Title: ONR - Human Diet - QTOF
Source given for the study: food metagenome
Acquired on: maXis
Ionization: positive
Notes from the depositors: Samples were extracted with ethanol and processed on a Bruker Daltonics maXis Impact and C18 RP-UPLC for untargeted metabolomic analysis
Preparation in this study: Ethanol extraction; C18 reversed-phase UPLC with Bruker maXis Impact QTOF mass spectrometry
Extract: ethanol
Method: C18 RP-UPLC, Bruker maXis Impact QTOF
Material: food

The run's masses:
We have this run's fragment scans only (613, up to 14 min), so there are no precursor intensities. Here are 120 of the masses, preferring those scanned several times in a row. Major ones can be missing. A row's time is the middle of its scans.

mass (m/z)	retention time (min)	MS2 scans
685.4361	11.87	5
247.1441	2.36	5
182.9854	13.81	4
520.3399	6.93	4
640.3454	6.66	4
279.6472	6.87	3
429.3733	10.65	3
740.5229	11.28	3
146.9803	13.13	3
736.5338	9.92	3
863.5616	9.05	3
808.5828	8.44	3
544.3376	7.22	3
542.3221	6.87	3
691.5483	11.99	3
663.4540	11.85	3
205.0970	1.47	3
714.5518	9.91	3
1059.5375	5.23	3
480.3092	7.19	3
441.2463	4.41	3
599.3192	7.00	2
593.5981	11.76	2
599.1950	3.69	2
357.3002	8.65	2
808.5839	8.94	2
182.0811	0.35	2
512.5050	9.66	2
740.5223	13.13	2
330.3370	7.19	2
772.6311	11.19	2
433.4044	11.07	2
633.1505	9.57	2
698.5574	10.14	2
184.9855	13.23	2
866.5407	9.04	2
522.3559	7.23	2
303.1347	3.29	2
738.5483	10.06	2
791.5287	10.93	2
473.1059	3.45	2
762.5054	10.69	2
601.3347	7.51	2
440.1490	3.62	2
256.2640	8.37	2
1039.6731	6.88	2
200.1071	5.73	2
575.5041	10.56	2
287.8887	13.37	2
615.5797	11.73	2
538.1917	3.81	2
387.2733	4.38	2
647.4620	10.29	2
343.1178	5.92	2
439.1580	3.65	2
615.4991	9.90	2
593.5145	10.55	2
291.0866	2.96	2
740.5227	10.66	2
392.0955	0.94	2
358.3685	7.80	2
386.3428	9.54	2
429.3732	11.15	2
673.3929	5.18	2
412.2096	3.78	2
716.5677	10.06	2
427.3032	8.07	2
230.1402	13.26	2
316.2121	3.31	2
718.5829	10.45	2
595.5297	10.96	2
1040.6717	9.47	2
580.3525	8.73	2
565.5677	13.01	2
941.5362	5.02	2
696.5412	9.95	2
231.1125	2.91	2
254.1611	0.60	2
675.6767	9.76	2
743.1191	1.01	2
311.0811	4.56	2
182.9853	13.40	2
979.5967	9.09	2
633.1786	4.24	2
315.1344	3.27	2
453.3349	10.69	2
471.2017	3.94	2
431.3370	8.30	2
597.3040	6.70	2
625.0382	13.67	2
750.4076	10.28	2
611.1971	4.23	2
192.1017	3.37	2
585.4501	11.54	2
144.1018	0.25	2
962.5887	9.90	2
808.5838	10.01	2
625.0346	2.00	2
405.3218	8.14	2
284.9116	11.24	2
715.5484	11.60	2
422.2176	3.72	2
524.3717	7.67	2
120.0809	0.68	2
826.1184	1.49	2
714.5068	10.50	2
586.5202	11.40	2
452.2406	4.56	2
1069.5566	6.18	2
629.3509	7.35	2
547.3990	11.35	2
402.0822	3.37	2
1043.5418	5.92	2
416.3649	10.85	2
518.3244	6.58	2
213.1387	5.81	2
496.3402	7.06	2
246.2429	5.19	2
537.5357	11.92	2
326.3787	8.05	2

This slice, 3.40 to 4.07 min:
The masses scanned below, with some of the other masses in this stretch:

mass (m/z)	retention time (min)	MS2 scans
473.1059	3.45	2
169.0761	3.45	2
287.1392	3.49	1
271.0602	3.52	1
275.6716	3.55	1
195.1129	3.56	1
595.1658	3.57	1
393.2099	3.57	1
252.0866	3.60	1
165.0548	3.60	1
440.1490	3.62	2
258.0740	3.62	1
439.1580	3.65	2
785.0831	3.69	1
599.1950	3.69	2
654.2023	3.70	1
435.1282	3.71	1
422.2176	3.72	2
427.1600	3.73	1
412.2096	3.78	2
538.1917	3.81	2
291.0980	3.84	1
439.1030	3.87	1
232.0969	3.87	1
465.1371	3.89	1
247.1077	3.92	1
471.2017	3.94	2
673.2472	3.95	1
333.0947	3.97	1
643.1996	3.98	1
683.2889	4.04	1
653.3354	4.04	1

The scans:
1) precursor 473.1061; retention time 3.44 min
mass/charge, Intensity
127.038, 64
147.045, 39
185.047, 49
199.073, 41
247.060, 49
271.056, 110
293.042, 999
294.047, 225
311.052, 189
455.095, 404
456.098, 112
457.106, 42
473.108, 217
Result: C21H22NaO11+; most likely C21H22O11 as [M+Na]+. No structure assigned. Confidence 0.82.
Peak assignments: 199.073 C11H12NaO2+; 247.060 C13H11O5+; 293.042 C15H10NaO5+ (loss of C6H12O6); 311.052 C15H12NaO6+ (loss of C6H10O5); 455.095 C21H20NaO10+ (loss of H2O); 473.108 C21H22NaO11+ precursor

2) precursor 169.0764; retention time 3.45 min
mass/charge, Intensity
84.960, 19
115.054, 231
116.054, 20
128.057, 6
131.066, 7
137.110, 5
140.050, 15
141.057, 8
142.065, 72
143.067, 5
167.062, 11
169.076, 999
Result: [M+H]+ of C11H8N2; best candidate, uncertain: Norharman, c1ccc2c(c1)[nH]c1cnccc12. Confidence 0.58. Likely class: Indoles and derivatives.
Peak assignments: 115.054 C9H7+ (loss of C2H2N2); 140.050 C10H6N+ (loss of CH3N); 142.065 C10H8N+ (loss of HCN); 169.076 C11H9N2+ precursor
Structure candidates for C11H8N2 [M+H]+, most likely first: Norharman, c1ccc2c(c1)[nH]c1cnccc12: 58%; 5-Carboline, c1ccc2c(c1)[nH]c1ccncc12: 5%; none of these: 37%

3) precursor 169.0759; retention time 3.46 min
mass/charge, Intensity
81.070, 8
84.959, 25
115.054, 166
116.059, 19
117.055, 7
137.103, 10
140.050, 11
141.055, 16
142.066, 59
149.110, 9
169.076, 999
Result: C11H9N2+; most likely C11H8N2 as [M+H]+. No structure assigned. A better scan would help confirm this. Confidence 0.87.
Peak assignments: 115.054 C9H7+ (loss of C2H2N2); 140.050 C10H6N+ (loss of CH3N); 169.076 C11H9N2+ precursor

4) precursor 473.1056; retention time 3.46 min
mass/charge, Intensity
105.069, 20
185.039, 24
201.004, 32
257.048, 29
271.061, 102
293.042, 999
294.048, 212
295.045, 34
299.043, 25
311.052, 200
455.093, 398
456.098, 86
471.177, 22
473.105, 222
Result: C21H22NaO11+; most likely C21H22O11 as [M+Na]+. No structure assigned. Confidence 0.83.
Peak assignments: 271.061 C15H11O5+; 293.042 C15H10NaO5+ (loss of C6H12O6); 311.052 C15H12NaO6+ (loss of C6H10O5); 455.093 C21H20NaO10+ (loss of H2O); 473.105 C21H22NaO11+ precursor

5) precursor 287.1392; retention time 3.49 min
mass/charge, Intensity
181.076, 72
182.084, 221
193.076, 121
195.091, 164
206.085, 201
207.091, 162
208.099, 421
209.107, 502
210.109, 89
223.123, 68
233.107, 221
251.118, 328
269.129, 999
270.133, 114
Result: C16H19N2O3+; most likely C16H18N2O3 as [M+H]+. No structure assigned. Confidence 1.00. Likely class: Harmala alkaloids.
Peak assignments: 181.076 C12H9N2+ (loss of C4H10O3); 182.084 C12H10N2+•; 193.076 C13H9N2+; 195.091 C13H11N2+ (loss of C3H8O3); 206.085 C14H10N2+•; 207.091 C14H11N2+; 208.099 C14H12N2+•; 209.107 C14H13N2+ (loss of C2H6O3); 223.123 C15H15N2+ (loss of CH2O2 + H2O); 233.107 C16H13N2+ (loss of 3 H2O); 251.118 C16H15N2O+ (loss of 2 H2O); 269.129 C16H17N2O2+ (loss of H2O)
Structure candidates for C16H18N2O3 [M+H]+, most likely first: 5-(9H-pyrido[3,4-b]indol-1-yl)pentane-1,2,5-triol, OCC(O)CCC(O)c1nccc2c1[nH]c1ccccc12 (in silico): 7%; CC(C(O)CO)C(O)c1nccc2c1[nH]c1ccccc12 (in silico): 5%; OCC(O)C(O)CCc1nccc2c1[nH]c1ccccc12 (in silico): 3%; none of these: 85%

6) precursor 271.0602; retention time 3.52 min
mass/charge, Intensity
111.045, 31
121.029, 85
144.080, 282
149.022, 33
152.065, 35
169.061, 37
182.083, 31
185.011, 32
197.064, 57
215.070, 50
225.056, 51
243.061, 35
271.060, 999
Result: The ion is C15H11O5+.

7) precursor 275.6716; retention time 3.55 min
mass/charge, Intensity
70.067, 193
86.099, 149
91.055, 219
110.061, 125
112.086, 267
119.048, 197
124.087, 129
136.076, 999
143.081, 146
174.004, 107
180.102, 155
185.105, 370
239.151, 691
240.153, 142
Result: No confident match or formula.

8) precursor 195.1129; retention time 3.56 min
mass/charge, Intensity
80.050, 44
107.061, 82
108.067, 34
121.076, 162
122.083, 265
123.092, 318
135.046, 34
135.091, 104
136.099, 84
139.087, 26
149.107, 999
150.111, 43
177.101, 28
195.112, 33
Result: C10H15N2O2+; most likely C10H14N2O2 as [M+H]+. No structure assigned. Confidence 0.96. Likely class: Diazines.
Peak assignments: 80.050 C5H6N+ (loss of C5H9NO2); 107.061 C6H7N2+ (loss of C4H8O2); 121.076 C7H9N2+ (loss of C3H6O2); 122.083 C7H10N2+•; 123.092 C7H11N2+ (loss of C3H4O2); 135.091 C8H11N2+ (loss of C2H4O2); 149.107 C9H13N2+ (loss of CH2O2); 195.112 C10H15N2O2+ precursor
Structure candidates for C10H14N2O2 [M+H]+, most likely first: 4-(5,6-dimethylpyrazin-2-yl)butanoic acid, Cc1ncc(CCCC(=O)O)nc1C: 10%; Cc1cnc(C)c(CCCC(=O)O)n1 (in silico): 7%; Cc1cnc(CCCC(=O)O)c(C)n1 (in silico): 4%; none of these: 79%

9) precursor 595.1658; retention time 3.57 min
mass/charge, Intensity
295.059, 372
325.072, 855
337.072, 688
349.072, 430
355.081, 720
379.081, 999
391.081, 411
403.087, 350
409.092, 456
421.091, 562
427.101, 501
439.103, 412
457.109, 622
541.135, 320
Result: The ion is C27H31O15+.

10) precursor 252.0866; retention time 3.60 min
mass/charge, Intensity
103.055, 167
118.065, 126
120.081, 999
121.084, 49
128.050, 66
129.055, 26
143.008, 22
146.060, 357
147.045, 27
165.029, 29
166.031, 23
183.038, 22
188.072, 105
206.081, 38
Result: [M+H]+ of C12H13NO5; best candidate, uncertain: n-carboxyacetyl-d-phenylalanine, O=C(O)CC(=O)NC(Cc1ccccc1)C(=O)O. Confidence 0.52.
Peak assignments: 103.055 C8H7+ (loss of C4H7NO5); 118.065 C8H8N+ (loss of C4H6O5); 120.081 C8H10N+ (loss of C4H4O5); 128.050 C9H6N+ (loss of C3H8O5); 146.060 C9H8NO+ (loss of C3H6O4); 188.072 C11H10NO2+ (loss of CH2O2 + H2O)
Structure candidates for C12H13NO5 [M+H]+, most likely first: n-carboxyacetyl-d-phenylalanine, O=C(O)CC(=O)NC(Cc1ccccc1)C(=O)O: 52%; none of these: 48%

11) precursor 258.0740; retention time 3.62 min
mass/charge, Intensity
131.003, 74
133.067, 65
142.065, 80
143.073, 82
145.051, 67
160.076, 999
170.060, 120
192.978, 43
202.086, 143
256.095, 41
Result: By mass alone: 145.051 C7H5N4+, 142.065 C10H8N+. Formula candidates: C12H13NNaO4+, score 0.25.

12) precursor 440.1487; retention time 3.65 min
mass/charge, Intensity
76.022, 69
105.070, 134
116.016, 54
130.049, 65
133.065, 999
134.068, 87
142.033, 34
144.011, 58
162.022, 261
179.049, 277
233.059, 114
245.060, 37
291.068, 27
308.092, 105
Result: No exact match. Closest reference: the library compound, COc1cc(CNC(CCC(=O)NC(CS)C(=O)NCC(=O)O)C(=O)O)cc(OC)c1O ([M+H]+ 474.1541), shifted by -34.0055 (-H2O2). Formula C19H25N3O7S, [M+H]+. Likely change: H2O2 fewer.
Peak assignments: 76.022 C2H6NS+; 116.016 C4H6NOS+; 130.049 C5H8NO3+; 133.065 C9H9O+; 142.033 C6H8NOS+; 144.011 C5H6NO2S+; 162.022 C5H8NO3S+; 245.060 C17H9O2+; 291.068 C15H15O4S+ (loss of C4H11N3O3)

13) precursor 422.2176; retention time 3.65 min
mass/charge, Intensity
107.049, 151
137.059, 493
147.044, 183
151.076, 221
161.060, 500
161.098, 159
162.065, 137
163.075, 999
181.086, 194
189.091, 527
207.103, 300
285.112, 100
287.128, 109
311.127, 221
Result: C22H32NO7+; most likely C22H28O7 as [M+NH4]+. No structure assigned. Confidence 0.98.
Peak assignments: 107.049 C7H7O+; 137.059 C8H9O2+; 147.044 C9H7O2+; 151.076 C9H11O2+; 161.060 C10H9O2+; 163.075 C10H11O2+; 181.086 C10H13O3+; 189.091 C12H13O2+; 287.128 C17H19O4+ (loss of C5H13NO3); 311.127 C19H19O4+

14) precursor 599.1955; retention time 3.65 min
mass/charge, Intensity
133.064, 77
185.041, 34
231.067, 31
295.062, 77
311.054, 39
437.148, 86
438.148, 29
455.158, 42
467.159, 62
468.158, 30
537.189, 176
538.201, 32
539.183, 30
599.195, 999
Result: The ion is C25H36NaO15+. A better scan would help confirm this.

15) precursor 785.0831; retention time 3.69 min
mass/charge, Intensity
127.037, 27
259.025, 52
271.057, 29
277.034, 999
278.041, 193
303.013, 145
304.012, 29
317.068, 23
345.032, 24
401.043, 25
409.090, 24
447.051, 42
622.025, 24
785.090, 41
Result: C34H25O22+; most likely C34H24O22 as [M+H]+. No structure assigned. Confidence 0.97. Likely class: Tannins.
Peak assignments: 277.034 C13H9O7+; 785.090 C34H25O22+ precursor

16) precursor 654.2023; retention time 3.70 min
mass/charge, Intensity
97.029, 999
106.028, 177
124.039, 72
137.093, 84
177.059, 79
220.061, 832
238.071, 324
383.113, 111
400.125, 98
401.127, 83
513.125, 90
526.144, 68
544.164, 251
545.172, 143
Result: Tentative composition C29H36NO16+. Confidence 0.59.
Peak assignments: 97.029 C5H5O2+; 106.028 C6H4NO+; 124.039 C6H6NO2+; 220.061 C11H10NO4+; 238.071 C11H12NO5+; 383.113 C21H19O7+; 400.125 C17H22NO10+; 513.125 C22H25O14+ (loss of C7H11NO2)

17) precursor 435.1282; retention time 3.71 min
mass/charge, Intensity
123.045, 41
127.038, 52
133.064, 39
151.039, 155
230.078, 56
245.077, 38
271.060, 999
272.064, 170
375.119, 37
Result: C21H23O10+; most likely C21H22O10 as [M+H]+. No structure assigned. Confidence 0.77. Likely class: Flavonoids.
Peak assignments: 127.038 C6H7O3+; 151.039 C8H7O3+; 271.060 C15H11O5+ (loss of C6H12O5)

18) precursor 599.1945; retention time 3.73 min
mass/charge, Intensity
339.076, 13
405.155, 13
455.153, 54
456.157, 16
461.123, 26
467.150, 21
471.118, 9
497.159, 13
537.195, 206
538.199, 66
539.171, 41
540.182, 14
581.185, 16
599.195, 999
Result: [M+Na]+ of C25H36O15; a weak lead is CC(O)(CC(=O)O)CC(=O)OCC1OC(OCCc2ccc(O)cc2)C(OC2OCC(O)(CO)C2O)C(O)C1O or something close to it. Confidence 0.50.
Peak assignments: 339.076 C8H19O14+; 405.155 C21H25O8+; 537.195 C24H34NaO12+ (loss of CH2O3); 581.185 C25H34NaO14+ (loss of H2O); 599.195 C25H36NaO15+ precursor
Structure candidates for C25H36O15 [M+Na]+, most likely first: CC(O)(CC(=O)O)CC(=O)OCC1OC(OCCc2ccc(O)cc2)C(OC2OCC(O)(CO)C2O)C(O)C1O: 21%; none of these: 79%

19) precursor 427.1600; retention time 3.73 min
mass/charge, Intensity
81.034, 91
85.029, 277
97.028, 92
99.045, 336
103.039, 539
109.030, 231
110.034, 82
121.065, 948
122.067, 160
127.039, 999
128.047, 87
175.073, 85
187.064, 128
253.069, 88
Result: The ion is C20H27O10+. Confidence 1.00.
Peak assignments: 81.034 C5H5O+; 85.029 C4H5O2+; 97.028 C5H5O2+; 99.045 C5H7O2+; 103.039 C4H7O3+; 121.065 C8H9O+; 127.039 C6H7O3+
Structure candidates for C20H28O11 [M+H-H2O]+, most likely first: CC(O)(CC(=O)O)CC(=O)OCC1OC(Oc2ccc(CCO)cc2)C(O)C(O)C1O: 21%; none of these: 79%

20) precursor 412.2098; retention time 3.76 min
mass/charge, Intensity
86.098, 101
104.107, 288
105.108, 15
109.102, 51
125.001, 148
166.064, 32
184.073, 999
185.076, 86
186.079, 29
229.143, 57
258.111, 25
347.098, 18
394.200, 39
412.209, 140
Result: A weak lead: LPC 9:1;O, C17H34NO8P, [M+H]+. Confidence 0.51.
Peak assignments: 104.107 C5H14NO+; 109.102 C8H13+; 125.001 C2H6O4P+; 184.073 C5H15NO4P+; 229.143 C12H21O4+ (loss of C5H14NO4P); 412.209 C17H35NO8P+ precursor

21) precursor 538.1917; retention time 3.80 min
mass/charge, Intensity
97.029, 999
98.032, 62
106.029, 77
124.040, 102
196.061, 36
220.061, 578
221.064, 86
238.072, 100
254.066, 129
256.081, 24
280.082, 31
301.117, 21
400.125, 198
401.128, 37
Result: [M+H]+ of C25H31NO12; a weak lead is O=C(OCC1(O)COC(OC2C(Oc3ccc(CCO)cc3)OC(CO)C(O)C2O)C1O)c1cccnc1 or something close to it. Confidence 0.56. Likely class: Organooxygen compounds.
Peak assignments: 97.029 C5H5O2+; 106.029 C6H4NO+; 124.040 C6H6NO2+; 220.061 C11H10NO4+; 254.066 C11H12NO6+; 400.125 C17H22NO10+ (loss of C8H10O2)

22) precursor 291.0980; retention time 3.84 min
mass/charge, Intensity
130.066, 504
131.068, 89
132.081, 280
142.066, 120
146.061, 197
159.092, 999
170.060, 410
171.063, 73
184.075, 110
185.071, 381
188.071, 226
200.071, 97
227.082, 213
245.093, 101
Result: [M+H]+ of C14H14N2O5; best candidate, uncertain: Malonyltryptophan, O=C(O)CC(=O)NC(Cc1c[nH]c2ccccc12)C(=O)O. Confidence 0.66. Likely class: Carboxylic acids and derivatives.
Peak assignments: 130.066 C9H8N+ (loss of C5H7NO5); 132.081 C9H10N+ (loss of C5H5NO5); 142.066 C10H8N+ (loss of C4H7NO5); 146.061 C9H8NO+ (loss of C5H7NO4); 159.092 C10H11N2+ (loss of C4H4O5); 170.060 C11H8NO+ (loss of C3H7NO4); 184.075 C12H10NO+ (loss of C2H5NO4); 185.071 C11H9N2O+ (loss of C3H6O4); 188.071 C11H10NO2+ (loss of C3H5NO3); 200.071 C12H10NO2+ (loss of C2H5NO3); 227.082 C13H11N2O2+ (loss of CH2O2 + H2O); 245.093 C13H13N2O3+ (loss of CH2O2)
Structure candidates for C14H14N2O5 [M+H]+, most likely first: Malonyltryptophan, O=C(O)CC(=O)NC(Cc1c[nH]c2ccccc12)C(=O)O: 66%; none of these: 34%

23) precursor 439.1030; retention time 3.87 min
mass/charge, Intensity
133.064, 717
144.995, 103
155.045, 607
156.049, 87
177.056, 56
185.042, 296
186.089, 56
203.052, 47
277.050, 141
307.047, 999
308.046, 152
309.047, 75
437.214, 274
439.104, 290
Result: Losses from the precursor: C6H10O5 to 277.050. By mass alone: 155.045 C6H7N2O3+. Formula candidates: C16H19N6O7S+, score 0.33.

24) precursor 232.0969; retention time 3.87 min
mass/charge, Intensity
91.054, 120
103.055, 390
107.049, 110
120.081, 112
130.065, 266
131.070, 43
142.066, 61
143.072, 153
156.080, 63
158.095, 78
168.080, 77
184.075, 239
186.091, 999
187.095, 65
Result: C13H14NO3+; most likely C13H13NO3 as [M+H]+. No structure assigned. Confidence 0.92. Likely class: Carboxylic acids and derivatives.
Peak assignments: 91.054 C7H7+ (loss of C6H7NO3); 103.055 C8H7+ (loss of C5H7NO3); 107.049 C7H7O+ (loss of C6H7NO2); 120.081 C8H10N+ (loss of C5H4O3); 130.065 C9H8N+ (loss of C4H6O3); 168.080 C12H10N+ (loss of CH2O2 + H2O); 184.075 C12H10NO+ (loss of CH4O2); 186.091 C12H12NO+ (loss of CH2O2)
Structure candidates for C13H13NO3 [M+H]+, most likely first: 2-(furan-2-ylamino)-3-phenylpropanoic acid, O=C(O)C(Cc1ccccc1)Nc1ccco1: 14%; O=C(O)C(Cc1ccccc1)N1CC=CC1=O (in silico): 14%; 2-(but-3-ynoylamino)-3-phenylpropanoic acid, C#CCC(=O)NC(Cc1ccccc1)C(=O)O: 3%; none of these: 69%

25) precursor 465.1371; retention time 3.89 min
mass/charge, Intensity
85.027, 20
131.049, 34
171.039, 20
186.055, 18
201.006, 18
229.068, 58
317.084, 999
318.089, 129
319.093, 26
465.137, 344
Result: C20H26NaO11+; most likely C20H26O11 as [M+Na]+. No structure assigned. Confidence 0.99. Likely class: Cinnamic acids and derivatives.
Peak assignments: 229.068 C8H14NaO6+; 317.084 C11H18NaO9+ (loss of C9H8O2); 465.137 C20H26NaO11+ precursor
Structure candidates for C20H26O11 [M+Na]+, most likely first: O=C(C=Cc1ccccc1)OC1OC(COC2OCC(O)C(O)C2O)C(O)C(O)C1O: 7%; O=C(C=Cc1ccccc1)OC1OC(COC2OCC(O)(CO)C2O)C(O)C(O)C1O (in silico): 4%; none of these: 89%

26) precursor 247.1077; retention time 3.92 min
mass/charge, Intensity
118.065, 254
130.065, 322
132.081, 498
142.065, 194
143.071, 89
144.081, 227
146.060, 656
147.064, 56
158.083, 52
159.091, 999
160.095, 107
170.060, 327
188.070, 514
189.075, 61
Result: C13H14N2O3, seen as [M+H]+. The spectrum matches N-Acetyltryptophan, CC(O)=NC(Cc1c[nH]c2ccccc12)C(=O)O (MSI level 2). Compound class: Organic acids and derivatives > Carboxylic acids and derivatives.
Peak assignments: 118.065 C8H8N+ (loss of C5H7NO3); 130.065 C9H8N+ indolylmethyl (quinolinium); 132.081 C9H10N+ (loss of C4H5NO3); 142.065 C10H8N+ (loss of C3H7NO3); 144.081 C10H10N+ (loss of C3H5NO3); 146.060 C9H8NO+ (loss of C4H7NO2); 159.091 C10H11N2+ tryptophan immonium; 170.060 C11H8NO+ (loss of C2H7NO2); 188.070 C11H10NO2+ (loss of C2H5NO)

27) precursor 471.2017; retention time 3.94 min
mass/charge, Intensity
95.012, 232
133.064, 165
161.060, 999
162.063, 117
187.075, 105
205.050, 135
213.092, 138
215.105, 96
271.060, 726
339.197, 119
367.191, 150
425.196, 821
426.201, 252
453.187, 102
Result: Tentative: Limonin (C26H30O8, [M+H]+), CC1(C)OC2CC(=O)OCC23C1CC(=O)C1(C)C3CCC2(C)C(c3ccoc3)OC(=O)C3OC321, or a close isomer. Compound class: Lipids and lipid-like molecules / Prenol lipids.
Peak assignments: 95.012 C5H3O2+; 133.064 C9H9O+; 161.060 C10H9O2+; 187.075 C12H11O2+; 205.050 C11H9O4+; 339.197 C22H27O3+ (loss of C4H4O5); 367.191 C23H27O4+ (loss of C3H4O4); 425.196 C25H29O6+ (loss of CH2O2)

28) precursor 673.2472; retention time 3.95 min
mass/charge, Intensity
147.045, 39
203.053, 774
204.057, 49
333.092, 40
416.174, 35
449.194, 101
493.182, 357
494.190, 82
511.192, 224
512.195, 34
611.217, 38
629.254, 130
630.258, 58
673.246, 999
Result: [M+Na]+ of C32H42O14; a weak lead is CC1(C)OC2CC(=O)OCC23C1CC(=O)C1(C)C3CCC(C)(C(OC2OC(CO)C(O)C(O)C2O)c2ccoc2)C12OC2C(=O)O or something close to it. Confidence 0.55. Likely class: Prenol lipids.
Peak assignments: 203.053 C6H12NaO6+; 333.092 C24H13O2+; 493.182 C26H30NaO8+ (loss of C6H12O6); 494.190 C26H31NaO8+•; 511.192 C26H32NaO9+ (loss of C6H10O5); 673.246 C32H42NaO14+ precursor

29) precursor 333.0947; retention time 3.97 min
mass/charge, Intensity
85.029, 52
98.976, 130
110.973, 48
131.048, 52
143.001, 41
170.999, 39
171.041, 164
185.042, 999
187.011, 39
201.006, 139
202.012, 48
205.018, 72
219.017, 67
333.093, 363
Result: C15H18NaO7+; most likely C15H18O7 as [M+Na]+. No structure assigned. A better scan would help confirm this. Confidence 0.92.
Peak assignments: 85.029 C4H5O2+; 171.041 C9H8NaO2+ (loss of C6H10O5); 185.042 C6H10NaO5+ (loss of C9H8O2); 333.093 C15H18NaO7+ precursor
Structure candidates for C15H18O7 [M+Na]+, most likely first: 1-O-trans-cinnamoyl-beta-D-glucopyranose, O=C(C=Cc1ccccc1)OC1OC(CO)C(O)C(O)C1O: 18%; 2-(2H-chromen-4-yloxy)-6-(hydroxymethyl)oxane-3,4,5-triol, OCC1OC(OC2=CCOc3ccccc32)C(O)C(O)C1O: 3%; none of these: 79%

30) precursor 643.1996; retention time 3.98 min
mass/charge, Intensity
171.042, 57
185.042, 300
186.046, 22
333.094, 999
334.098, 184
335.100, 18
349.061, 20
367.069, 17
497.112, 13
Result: Comes out with scan 29, and together they fit one molecule, C15H18O7, as [M+Na]+ there and [2M+Na]+ here. So this ion is probably C30H36NaO14+.
Peak assignments: 171.042 C9H8NaO2+; 185.042 C6H10NaO5+; 333.094 C15H18NaO7+

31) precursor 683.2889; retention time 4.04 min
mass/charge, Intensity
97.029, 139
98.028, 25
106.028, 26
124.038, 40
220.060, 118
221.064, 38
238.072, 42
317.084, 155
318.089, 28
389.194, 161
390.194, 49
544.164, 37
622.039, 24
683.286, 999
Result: By mass alone: 97.029 C5H5O2+. Formula candidates: C36H42F3N4O4S+, score 0.09.

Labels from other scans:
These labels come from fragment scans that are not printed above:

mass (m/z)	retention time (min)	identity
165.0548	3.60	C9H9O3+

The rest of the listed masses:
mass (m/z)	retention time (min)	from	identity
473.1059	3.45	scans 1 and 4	probably C21H22O11 [M+Na]+
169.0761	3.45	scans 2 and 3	tentatively Norharman, C11H8N2 [M+H]+
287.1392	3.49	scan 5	probably C16H18N2O3 [M+H]+
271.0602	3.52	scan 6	probably C15H11O5+
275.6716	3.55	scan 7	unassigned
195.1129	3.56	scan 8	probably C10H14N2O2 [M+H]+
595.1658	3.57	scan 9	probably C27H31O15+
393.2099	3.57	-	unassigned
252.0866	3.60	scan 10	tentatively n-carboxyacetyl-d-phenylalanine, C12H13NO5 [M+H]+
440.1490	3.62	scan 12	probably C19H25N3O7S [M+H]+
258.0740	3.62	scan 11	unassigned
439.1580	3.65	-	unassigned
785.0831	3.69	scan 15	probably C34H24O22 [M+H]+
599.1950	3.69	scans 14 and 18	tentatively CC(O)(CC(=O)O)CC(=O)OCC1OC(OCCc2ccc(O)cc2)C(OC2OCC(O)(CO)C2O)C(O)C1O or an isomer, C25H36O15 [M+Na]+
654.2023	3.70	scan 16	tentatively C29H36NO16+
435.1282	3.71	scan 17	probably C21H22O10 [M+H]+
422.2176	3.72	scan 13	probably C22H28O7 [M+NH4]+
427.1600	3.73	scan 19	C20H27O10+
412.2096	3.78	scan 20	tentatively LPC 9:1;O, C17H34NO8P [M+H]+
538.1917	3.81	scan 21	tentatively O=C(OCC1(O)COC(OC2C(Oc3ccc(CCO)cc3)OC(CO)C(O)C2O)C1O)c1cccnc1 or an isomer, C25H31NO12 [M+H]+
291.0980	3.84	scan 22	tentatively Malonyltryptophan, C14H14N2O5 [M+H]+
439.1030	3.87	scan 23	unassigned
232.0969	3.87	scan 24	probably C13H13NO3 [M+H]+
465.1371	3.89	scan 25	probably C20H26O11 [M+Na]+
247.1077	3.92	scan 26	putatively N-Acetyltryptophan, C13H14N2O3 [M+H]+
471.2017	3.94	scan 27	tentatively Limonin or an isomer, C26H30O8 [M+H]+
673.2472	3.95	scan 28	tentatively CC1(C)OC2CC(=O)OCC23C1CC(=O)C1(C)C3CCC(C)(C(OC2OC(CO)C(O)C(O)C2O)c2ccoc2)C12OC2C(=O)O or an isomer, C32H42O14 [M+Na]+
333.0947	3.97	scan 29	probably C15H18O7 [M+Na]+
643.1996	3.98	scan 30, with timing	probably [2M+Na]+ of the molecule that gives 333.0947 (C15H18O7)
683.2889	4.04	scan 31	unassigned
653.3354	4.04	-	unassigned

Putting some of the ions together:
- At 3.97 min, 2 masses probably come from one molecule, C15H18O7: 333.0947 [M+Na]+ and 643.1996 [2M+Na]+.